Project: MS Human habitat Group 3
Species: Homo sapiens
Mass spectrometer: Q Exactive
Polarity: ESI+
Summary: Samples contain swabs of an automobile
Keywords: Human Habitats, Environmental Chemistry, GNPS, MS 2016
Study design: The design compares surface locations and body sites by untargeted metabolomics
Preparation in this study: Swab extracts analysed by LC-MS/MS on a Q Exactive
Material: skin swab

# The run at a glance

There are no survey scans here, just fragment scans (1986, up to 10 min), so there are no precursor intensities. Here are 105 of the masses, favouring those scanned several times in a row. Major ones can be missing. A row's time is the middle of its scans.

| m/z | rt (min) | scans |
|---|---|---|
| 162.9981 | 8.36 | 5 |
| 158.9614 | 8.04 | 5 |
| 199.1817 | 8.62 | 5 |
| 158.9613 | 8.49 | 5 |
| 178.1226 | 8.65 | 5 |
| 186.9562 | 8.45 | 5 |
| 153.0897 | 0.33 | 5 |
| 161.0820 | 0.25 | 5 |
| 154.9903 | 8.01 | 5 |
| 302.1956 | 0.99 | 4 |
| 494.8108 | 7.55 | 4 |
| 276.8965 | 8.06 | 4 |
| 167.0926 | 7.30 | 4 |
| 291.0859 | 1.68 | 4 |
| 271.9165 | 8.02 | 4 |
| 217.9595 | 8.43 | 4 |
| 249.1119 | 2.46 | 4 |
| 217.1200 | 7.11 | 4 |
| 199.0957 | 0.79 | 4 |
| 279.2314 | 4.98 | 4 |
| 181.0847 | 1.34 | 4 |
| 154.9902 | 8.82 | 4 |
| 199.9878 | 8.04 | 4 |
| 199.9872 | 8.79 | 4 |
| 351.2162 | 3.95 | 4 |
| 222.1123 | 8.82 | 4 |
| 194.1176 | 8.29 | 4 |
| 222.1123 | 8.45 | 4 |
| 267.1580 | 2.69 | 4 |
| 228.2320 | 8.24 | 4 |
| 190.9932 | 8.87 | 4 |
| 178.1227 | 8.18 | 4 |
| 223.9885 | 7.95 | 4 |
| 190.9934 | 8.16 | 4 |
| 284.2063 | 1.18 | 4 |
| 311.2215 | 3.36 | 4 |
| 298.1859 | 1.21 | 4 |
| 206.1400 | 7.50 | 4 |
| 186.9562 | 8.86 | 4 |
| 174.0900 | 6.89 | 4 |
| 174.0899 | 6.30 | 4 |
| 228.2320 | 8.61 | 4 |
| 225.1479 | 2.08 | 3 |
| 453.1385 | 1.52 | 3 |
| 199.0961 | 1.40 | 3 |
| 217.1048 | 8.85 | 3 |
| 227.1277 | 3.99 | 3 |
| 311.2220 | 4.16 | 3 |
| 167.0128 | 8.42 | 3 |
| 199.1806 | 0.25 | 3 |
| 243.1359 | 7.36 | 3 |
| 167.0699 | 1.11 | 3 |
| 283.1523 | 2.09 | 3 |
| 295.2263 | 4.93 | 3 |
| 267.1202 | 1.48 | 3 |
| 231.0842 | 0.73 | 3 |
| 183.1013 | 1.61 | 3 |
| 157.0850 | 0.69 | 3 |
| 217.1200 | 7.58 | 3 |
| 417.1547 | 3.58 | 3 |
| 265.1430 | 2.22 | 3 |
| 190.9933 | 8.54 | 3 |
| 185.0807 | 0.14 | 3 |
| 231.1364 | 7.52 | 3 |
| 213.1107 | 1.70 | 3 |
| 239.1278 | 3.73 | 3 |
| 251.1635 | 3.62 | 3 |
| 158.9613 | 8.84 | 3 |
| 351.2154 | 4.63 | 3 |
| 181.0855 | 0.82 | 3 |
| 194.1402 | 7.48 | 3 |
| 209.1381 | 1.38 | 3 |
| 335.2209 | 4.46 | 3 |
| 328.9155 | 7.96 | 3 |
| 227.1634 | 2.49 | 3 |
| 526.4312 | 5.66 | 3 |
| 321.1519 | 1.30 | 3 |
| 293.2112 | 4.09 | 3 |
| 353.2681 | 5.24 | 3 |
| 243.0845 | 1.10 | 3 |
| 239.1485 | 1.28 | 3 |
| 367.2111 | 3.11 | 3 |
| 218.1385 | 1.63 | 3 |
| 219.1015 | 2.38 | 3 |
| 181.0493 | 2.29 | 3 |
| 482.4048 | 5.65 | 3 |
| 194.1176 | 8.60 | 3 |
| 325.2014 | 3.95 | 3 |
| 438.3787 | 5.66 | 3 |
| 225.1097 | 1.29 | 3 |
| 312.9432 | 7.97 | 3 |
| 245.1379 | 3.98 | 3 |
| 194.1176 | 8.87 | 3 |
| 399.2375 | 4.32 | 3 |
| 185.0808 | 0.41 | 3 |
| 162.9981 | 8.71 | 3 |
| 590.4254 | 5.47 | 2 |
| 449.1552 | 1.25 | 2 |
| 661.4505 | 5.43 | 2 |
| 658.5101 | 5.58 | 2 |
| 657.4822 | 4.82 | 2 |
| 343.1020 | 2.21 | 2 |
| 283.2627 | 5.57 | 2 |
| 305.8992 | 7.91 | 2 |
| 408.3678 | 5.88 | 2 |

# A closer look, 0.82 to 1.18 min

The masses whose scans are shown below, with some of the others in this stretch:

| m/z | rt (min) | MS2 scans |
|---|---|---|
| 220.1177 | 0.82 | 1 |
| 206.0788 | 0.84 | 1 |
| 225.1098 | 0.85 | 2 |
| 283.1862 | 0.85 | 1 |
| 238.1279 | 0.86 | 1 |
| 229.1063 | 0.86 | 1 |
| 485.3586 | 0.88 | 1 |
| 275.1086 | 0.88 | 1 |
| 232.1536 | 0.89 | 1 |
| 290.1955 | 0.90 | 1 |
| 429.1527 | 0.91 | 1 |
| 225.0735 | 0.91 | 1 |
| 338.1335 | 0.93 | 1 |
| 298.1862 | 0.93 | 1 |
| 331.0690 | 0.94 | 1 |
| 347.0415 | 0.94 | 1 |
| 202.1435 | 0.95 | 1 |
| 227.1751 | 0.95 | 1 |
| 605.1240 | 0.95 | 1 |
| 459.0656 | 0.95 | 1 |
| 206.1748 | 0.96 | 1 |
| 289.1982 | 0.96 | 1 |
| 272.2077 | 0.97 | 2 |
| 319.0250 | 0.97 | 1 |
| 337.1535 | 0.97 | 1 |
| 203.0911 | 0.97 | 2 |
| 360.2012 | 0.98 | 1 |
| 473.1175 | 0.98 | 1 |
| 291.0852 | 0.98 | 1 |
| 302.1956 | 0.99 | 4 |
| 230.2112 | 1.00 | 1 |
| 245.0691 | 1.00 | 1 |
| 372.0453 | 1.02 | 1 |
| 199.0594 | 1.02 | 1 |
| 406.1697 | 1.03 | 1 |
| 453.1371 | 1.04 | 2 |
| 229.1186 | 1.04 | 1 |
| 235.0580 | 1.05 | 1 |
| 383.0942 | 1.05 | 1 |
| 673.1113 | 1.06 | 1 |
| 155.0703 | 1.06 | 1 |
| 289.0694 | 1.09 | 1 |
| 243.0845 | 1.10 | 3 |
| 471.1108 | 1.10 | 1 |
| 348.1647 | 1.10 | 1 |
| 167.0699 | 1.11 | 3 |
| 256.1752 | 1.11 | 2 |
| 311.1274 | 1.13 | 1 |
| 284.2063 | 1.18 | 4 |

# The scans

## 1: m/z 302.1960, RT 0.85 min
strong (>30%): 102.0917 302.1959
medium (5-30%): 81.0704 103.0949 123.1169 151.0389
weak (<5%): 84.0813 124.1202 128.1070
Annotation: [M+H]+ of C15H27NO5, probably CC1(C)CC(OC(=O)CCC(=O)O)CC(C)(C)N1CCO.
Structure candidates for C15H27NO5 [M+H]+, most likely first:
  CC1(C)CC(OC(=O)CCC(=O)O)CC(C)(C)N1CCO (0.71)
  other (0.29)
Assigned peaks:
  302.1959 precursor
  151.0389 C8H7O3+
  123.1169 C9H15+
  102.0917 C5H12NO+
  81.0704 C6H9+

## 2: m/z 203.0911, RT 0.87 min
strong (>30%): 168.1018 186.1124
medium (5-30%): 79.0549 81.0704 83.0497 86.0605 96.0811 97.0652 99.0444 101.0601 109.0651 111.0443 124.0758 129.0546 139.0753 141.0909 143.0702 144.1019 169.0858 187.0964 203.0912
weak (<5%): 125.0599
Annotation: Composition C9H15O5+; not identified further. This scan alone may not settle the call. Much of the strong signal is not assigned to this ion.

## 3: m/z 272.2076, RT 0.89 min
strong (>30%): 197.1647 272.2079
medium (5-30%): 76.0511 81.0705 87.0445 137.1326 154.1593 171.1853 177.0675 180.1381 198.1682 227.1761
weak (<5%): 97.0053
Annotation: Fragments with one fitting formula: 171.1853 C10H23N2+. Tentative formulas, best first: C12H26N5O2+ 0.16.

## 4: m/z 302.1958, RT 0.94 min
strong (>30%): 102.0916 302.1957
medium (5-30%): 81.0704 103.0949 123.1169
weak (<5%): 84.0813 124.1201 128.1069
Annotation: [M+H]+ of C15H27NO5; best candidate, uncertain: CC1(C)CC(OC(=O)CCC(=O)O)CC(C)(C)N1CCO.
Structure candidates for C15H27NO5 [M+H]+, most likely first:
  CC1(C)CC(OC(=O)CCC(=O)O)CC(C)(C)N1CCO (0.66)
  CC1(C)CC(O)CC(C)(C)N1CCOC(=O)CCC(=O)O (0.05)
  CCON1C(C)(C)CC(OC(=O)CCC(=O)O)CC1(C)C (0.04)
  CC(O)N1C(C)(C)CC(OC(=O)CCC(=O)O)CC1(C)C (0.03)
  other (0.22)
Assigned peaks:
  302.1957 precursor
  123.1169 C9H15+
  102.0916 C5H12NO+
  81.0704 C6H9+

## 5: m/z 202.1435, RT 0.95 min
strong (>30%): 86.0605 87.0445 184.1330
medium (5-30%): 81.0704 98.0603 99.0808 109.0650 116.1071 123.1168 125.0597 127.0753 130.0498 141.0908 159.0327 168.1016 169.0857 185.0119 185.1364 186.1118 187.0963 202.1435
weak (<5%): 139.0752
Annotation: Ion C10H20NO3+, likely [M+H]+ of C10H19NO3; structure open.
Assigned peaks:
  202.1435 precursor
  186.1118 C9H16NO3+
  184.1330 C10H18NO2+
  168.1016 C9H14NO2+
  141.0908 C8H13O2+
  139.0752 C8H11O2+
  130.0498 C5H8NO3+
  127.0753 C7H11O2+
  125.0597 C7H9O2+
  123.1168 C9H15+
  116.1071 C6H14NO+
  109.0650 C7H9O+
  99.0808 C6H11O+
  98.0603 C5H8NO+
  87.0445 C4H7O2+
  86.0605 C4H8NO+
  81.0704 C6H9+

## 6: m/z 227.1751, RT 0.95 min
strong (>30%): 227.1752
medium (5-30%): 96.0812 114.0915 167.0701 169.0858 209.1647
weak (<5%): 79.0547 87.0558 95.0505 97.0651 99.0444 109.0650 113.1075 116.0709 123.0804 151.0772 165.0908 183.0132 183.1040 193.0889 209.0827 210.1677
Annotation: Composition C12H23N2O2+; not identified further. This scan alone may not settle the call.
Assigned peaks:
  227.1752 precursor
  209.1647 C12H21N2O+
  123.0804 C8H11O+
  116.0709 C5H10NO2+
  114.0915 C6H12NO+
  113.1075 C6H13N2+
  109.0650 C7H9O+
  99.0444 C5H7O2+
  97.0651 C6H9O+
  96.0812 C6H10N+
  87.0558 C3H7N2O+
  79.0547 C6H7+

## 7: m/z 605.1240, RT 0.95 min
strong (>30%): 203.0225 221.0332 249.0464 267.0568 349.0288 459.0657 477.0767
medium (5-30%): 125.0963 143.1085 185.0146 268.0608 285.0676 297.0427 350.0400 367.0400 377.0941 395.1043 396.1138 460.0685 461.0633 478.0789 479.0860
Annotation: Neutral losses: C6H10O4 to 459.0657. Fragments with one fitting formula: 125.0963 C8H13O+.

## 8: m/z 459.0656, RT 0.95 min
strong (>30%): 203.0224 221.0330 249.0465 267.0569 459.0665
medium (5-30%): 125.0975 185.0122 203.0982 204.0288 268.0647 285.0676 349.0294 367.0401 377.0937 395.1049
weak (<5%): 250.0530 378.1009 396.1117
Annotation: Tentative formulas, best first: C12H21N4O11P2+ 0.12.

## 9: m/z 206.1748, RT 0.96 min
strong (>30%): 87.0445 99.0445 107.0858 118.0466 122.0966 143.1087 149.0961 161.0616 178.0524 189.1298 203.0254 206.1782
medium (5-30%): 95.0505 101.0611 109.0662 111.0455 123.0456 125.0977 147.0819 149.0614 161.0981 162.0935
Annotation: Best ion formula, uncertain: C10H24NO3+. Much of the strong signal is not assigned to this ion.

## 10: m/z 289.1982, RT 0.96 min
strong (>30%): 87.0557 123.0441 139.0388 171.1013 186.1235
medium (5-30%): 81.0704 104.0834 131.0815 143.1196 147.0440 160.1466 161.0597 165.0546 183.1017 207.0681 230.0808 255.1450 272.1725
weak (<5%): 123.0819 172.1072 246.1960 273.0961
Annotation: Fragments with one fitting formula: 87.0557 C3H7N2O+, 81.0704 C6H9+.

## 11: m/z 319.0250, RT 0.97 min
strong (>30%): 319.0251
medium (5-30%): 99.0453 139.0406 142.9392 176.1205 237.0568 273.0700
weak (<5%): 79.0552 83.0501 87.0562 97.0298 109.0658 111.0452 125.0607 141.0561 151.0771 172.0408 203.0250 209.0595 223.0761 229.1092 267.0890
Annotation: Fragments with one fitting formula: 87.0562 C3H7N2O+.

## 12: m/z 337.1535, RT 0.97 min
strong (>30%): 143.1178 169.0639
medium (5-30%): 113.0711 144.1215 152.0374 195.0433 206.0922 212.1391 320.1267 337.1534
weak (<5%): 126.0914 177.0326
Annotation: Tentative formulas, best first: C12H25N4O5S+ 0.70; C15H22ClN6O+ 0.08. If right, neutral C12H24N4O5S, [M+H]+. If C12H25N4O5S+: peaks explained: 320.1267 C12H22N3O5S+, 212.1391 C10H18N3O2+, 206.0922 C10H12N3O2+, 195.0433 C5H11N2O4S+, 177.0326 C5H9N2O3S+, 152.0374 C4H10NO3S+, 143.1178 C7H15N2O+, 126.0914 C7H12NO+, 113.0711 C5H9N2O+.

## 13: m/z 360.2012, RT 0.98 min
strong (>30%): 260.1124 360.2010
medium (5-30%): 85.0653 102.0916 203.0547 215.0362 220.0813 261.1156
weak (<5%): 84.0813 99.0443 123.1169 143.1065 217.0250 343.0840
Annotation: Best ion formula, uncertain: C17H30NO7+. This scan alone may not settle the call.
Assigned peaks:
  360.2010 precursor
  260.1124 C11H18NO6+
  220.0813 C8H14NO6+
  203.0547 C8H11O6+
  123.1169 C9H15+
  102.0916 C5H12NO+
  99.0443 C5H7O2+
  85.0653 C5H9O+
  84.0813 C5H10N+

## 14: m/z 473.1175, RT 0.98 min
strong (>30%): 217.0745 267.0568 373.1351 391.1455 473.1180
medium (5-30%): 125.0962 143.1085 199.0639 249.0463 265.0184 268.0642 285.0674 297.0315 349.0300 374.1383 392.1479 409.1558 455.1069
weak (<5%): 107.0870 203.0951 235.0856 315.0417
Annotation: Neutral losses: H2O to 455.1069. Fragments with one fitting formula: 125.0962 C8H13O+. Tentative formulas, best first: C21H26N2NaO5S2+ 0.13.

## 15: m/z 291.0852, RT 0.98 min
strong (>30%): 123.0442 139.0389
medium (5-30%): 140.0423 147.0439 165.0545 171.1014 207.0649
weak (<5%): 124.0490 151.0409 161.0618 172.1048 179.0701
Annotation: [M+H]+, C15H14O6, Oc1cc(O)c2c(c1)OC(c1ccc(O)c(O)c1)C(O)C2, epicatechin [level 2] Ambiguous: 3`,4,4`,5,7-Pentahydroxyflavan (Oc1cc(O)c2c(c1)OC(c1ccc(O)c(O)c1)CC2O) fits too.
Assigned peaks:
  207.0649 C11H11O4+
  179.0701 C10H11O3+
  165.0545 C9H9O3+
  147.0439 C9H7O2+
  139.0389 C7H7O3+
  123.0442 C7H7O2+

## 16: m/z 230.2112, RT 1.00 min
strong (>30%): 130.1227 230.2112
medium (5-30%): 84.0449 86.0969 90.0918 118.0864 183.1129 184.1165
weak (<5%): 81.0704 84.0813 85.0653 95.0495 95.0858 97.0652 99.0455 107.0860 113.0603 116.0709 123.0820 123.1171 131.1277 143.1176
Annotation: Ion C13H28NO2+, likely [M+H]+ of C13H27NO2; structure open.
Assigned peaks:
  230.2112 precursor
  130.1227 C7H16NO+
  123.1171 C9H15+
  118.0864 C5H12NO2+
  116.0709 C5H10NO2+
  113.0603 C6H9O2+
  107.0860 C8H11+
  97.0652 C6H9O+
  95.0858 C7H11+
  95.0495 C6H7O+
  90.0918 C4H12NO+
  86.0969 C5H12N+
  85.0653 C5H9O+
  84.0813 C5H10N+
  84.0449 C4H6NO+
  81.0704 C6H9+

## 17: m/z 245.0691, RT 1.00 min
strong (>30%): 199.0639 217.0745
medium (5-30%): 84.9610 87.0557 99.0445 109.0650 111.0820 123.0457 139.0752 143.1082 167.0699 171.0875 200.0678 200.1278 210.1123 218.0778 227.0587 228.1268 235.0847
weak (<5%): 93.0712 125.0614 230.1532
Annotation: Reads as metal adduct ion. This scan alone may not settle the call.

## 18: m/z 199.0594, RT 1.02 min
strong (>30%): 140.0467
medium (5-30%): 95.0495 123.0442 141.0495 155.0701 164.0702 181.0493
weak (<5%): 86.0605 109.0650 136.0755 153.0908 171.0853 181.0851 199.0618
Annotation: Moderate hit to Syringic acid, O=C(O)c1cc(OC)c(O)c(OC)c1; C9H10O5 as [M+H]+. The formula is firmer than the structure.
Assigned peaks:
  199.0618 precursor
  181.0493 C9H9O4+
  155.0701 C8H11O3+
  140.0467 C7H8O3+•
  123.0442 C7H7O2+
  95.0495 C6H7O+

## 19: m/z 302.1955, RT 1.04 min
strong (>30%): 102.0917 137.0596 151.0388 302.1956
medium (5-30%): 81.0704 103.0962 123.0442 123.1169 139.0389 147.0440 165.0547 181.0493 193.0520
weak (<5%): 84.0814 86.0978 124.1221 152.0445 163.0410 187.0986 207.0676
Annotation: [M+H]+ of C15H27NO5, probably CC1(C)CC(OC(=O)CCC(=O)O)CC(C)(C)N1CCO.
Structure candidates for C15H27NO5 [M+H]+, most likely first:
  CC1(C)CC(OC(=O)CCC(=O)O)CC(C)(C)N1CCO (0.70)
  other (0.30)
Assigned peaks:
  302.1956 precursor
  165.0547 C9H9O3+
  151.0388 C8H7O3+
  147.0440 C9H7O2+
  139.0389 C7H7O3+
  137.0596 C8H9O2+
  123.1169 C9H15+
  123.0442 C7H7O2+
  102.0917 C5H12NO+
  84.0814 C5H10N+ tetrahydropyridinium (piperidine type)
  81.0704 C6H9+

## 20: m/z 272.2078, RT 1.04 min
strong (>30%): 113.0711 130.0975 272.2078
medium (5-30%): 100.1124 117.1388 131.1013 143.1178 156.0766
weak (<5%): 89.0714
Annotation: Best ion formula, uncertain: C12H26N5O2+.
Assigned peaks:
  272.2078 precursor
  156.0766 C6H10N3O2+
  143.1178 C7H15N2O+
  130.0975 C5H12N3O+
  117.1388 C6H17N2+
  113.0711 C5H9N2O+
  100.1124 C6H14N+

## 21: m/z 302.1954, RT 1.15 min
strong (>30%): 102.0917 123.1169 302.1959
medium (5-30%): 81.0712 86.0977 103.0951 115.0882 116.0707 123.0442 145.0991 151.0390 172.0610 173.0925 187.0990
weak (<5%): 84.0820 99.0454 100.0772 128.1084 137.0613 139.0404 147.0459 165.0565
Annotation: [M+H]+ of C15H27NO5; best candidate, uncertain: CC1(C)CC(OC(=O)CCC(=O)O)CC(C)(C)N1CCO.
Structure candidates for C15H27NO5 [M+H]+, most likely first:
  CC1(C)CC(OC(=O)CCC(=O)O)CC(C)(C)N1CCO (0.69)
  other (0.31)
Assigned peaks:
  302.1959 precursor
  172.0610 C7H10NO4+
  151.0390 C8H7O3+
  123.1169 C9H15+
  123.0442 C7H7O2+
  116.0707 C5H10NO2+
  102.0917 C5H12NO+

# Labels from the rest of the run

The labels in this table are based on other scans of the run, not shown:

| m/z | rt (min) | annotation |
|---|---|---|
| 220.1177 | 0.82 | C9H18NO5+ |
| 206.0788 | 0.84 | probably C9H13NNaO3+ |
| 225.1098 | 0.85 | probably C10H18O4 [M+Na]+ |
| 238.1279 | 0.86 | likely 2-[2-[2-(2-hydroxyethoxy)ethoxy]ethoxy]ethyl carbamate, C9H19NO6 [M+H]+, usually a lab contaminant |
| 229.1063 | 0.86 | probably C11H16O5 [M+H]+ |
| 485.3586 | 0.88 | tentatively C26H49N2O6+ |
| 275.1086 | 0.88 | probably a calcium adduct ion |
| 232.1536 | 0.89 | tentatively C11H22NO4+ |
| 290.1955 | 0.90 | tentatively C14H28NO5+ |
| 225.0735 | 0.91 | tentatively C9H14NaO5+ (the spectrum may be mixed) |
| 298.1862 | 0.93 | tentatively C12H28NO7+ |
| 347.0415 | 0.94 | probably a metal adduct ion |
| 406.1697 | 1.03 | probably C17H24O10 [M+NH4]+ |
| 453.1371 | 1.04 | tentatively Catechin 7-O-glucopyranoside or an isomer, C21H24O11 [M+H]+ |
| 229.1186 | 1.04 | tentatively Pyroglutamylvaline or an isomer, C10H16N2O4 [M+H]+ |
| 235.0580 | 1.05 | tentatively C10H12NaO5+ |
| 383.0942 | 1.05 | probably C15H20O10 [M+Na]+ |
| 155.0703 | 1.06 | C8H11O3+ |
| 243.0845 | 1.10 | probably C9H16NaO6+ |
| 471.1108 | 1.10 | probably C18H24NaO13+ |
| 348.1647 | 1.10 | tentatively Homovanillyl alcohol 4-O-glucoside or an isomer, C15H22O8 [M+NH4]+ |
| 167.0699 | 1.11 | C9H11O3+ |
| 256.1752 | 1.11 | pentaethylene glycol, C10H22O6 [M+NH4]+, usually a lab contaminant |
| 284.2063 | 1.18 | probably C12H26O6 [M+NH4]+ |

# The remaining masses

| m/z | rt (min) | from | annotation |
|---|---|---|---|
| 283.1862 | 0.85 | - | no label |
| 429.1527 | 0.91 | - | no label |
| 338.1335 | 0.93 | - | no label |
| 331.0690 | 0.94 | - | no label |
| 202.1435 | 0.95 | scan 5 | probably C10H19NO3 [M+H]+ |
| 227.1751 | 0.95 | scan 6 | probably C12H23N2O2+ |
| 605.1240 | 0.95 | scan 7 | no label |
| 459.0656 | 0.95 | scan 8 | no label |
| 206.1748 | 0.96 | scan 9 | tentatively C10H24NO3+ (the spectrum may be mixed) |
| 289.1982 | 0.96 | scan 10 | no label |
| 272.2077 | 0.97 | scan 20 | tentatively C12H26N5O2+ |
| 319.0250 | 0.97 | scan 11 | no label |
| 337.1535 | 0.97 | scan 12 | no label |
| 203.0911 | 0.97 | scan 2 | probably C9H15O5+ (the spectrum may be mixed) |
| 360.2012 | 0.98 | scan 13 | tentatively C17H30NO7+ |
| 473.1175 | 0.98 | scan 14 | no label |
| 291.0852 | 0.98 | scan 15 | putatively epicatechin or an isomer, C15H14O6 [M+H]+ |
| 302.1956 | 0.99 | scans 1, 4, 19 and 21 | likely CC1(C)CC(OC(=O)CCC(=O)O)CC(C)(C)N1CCO, C15H27NO5 [M+H]+, usually a lab contaminant |
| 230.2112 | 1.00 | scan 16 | probably C13H27NO2 [M+H]+ |
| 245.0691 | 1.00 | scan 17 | probably a metal adduct ion |
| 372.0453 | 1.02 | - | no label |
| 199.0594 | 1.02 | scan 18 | tentatively Syringic acid or an isomer, C9H10O5 [M+H]+ |
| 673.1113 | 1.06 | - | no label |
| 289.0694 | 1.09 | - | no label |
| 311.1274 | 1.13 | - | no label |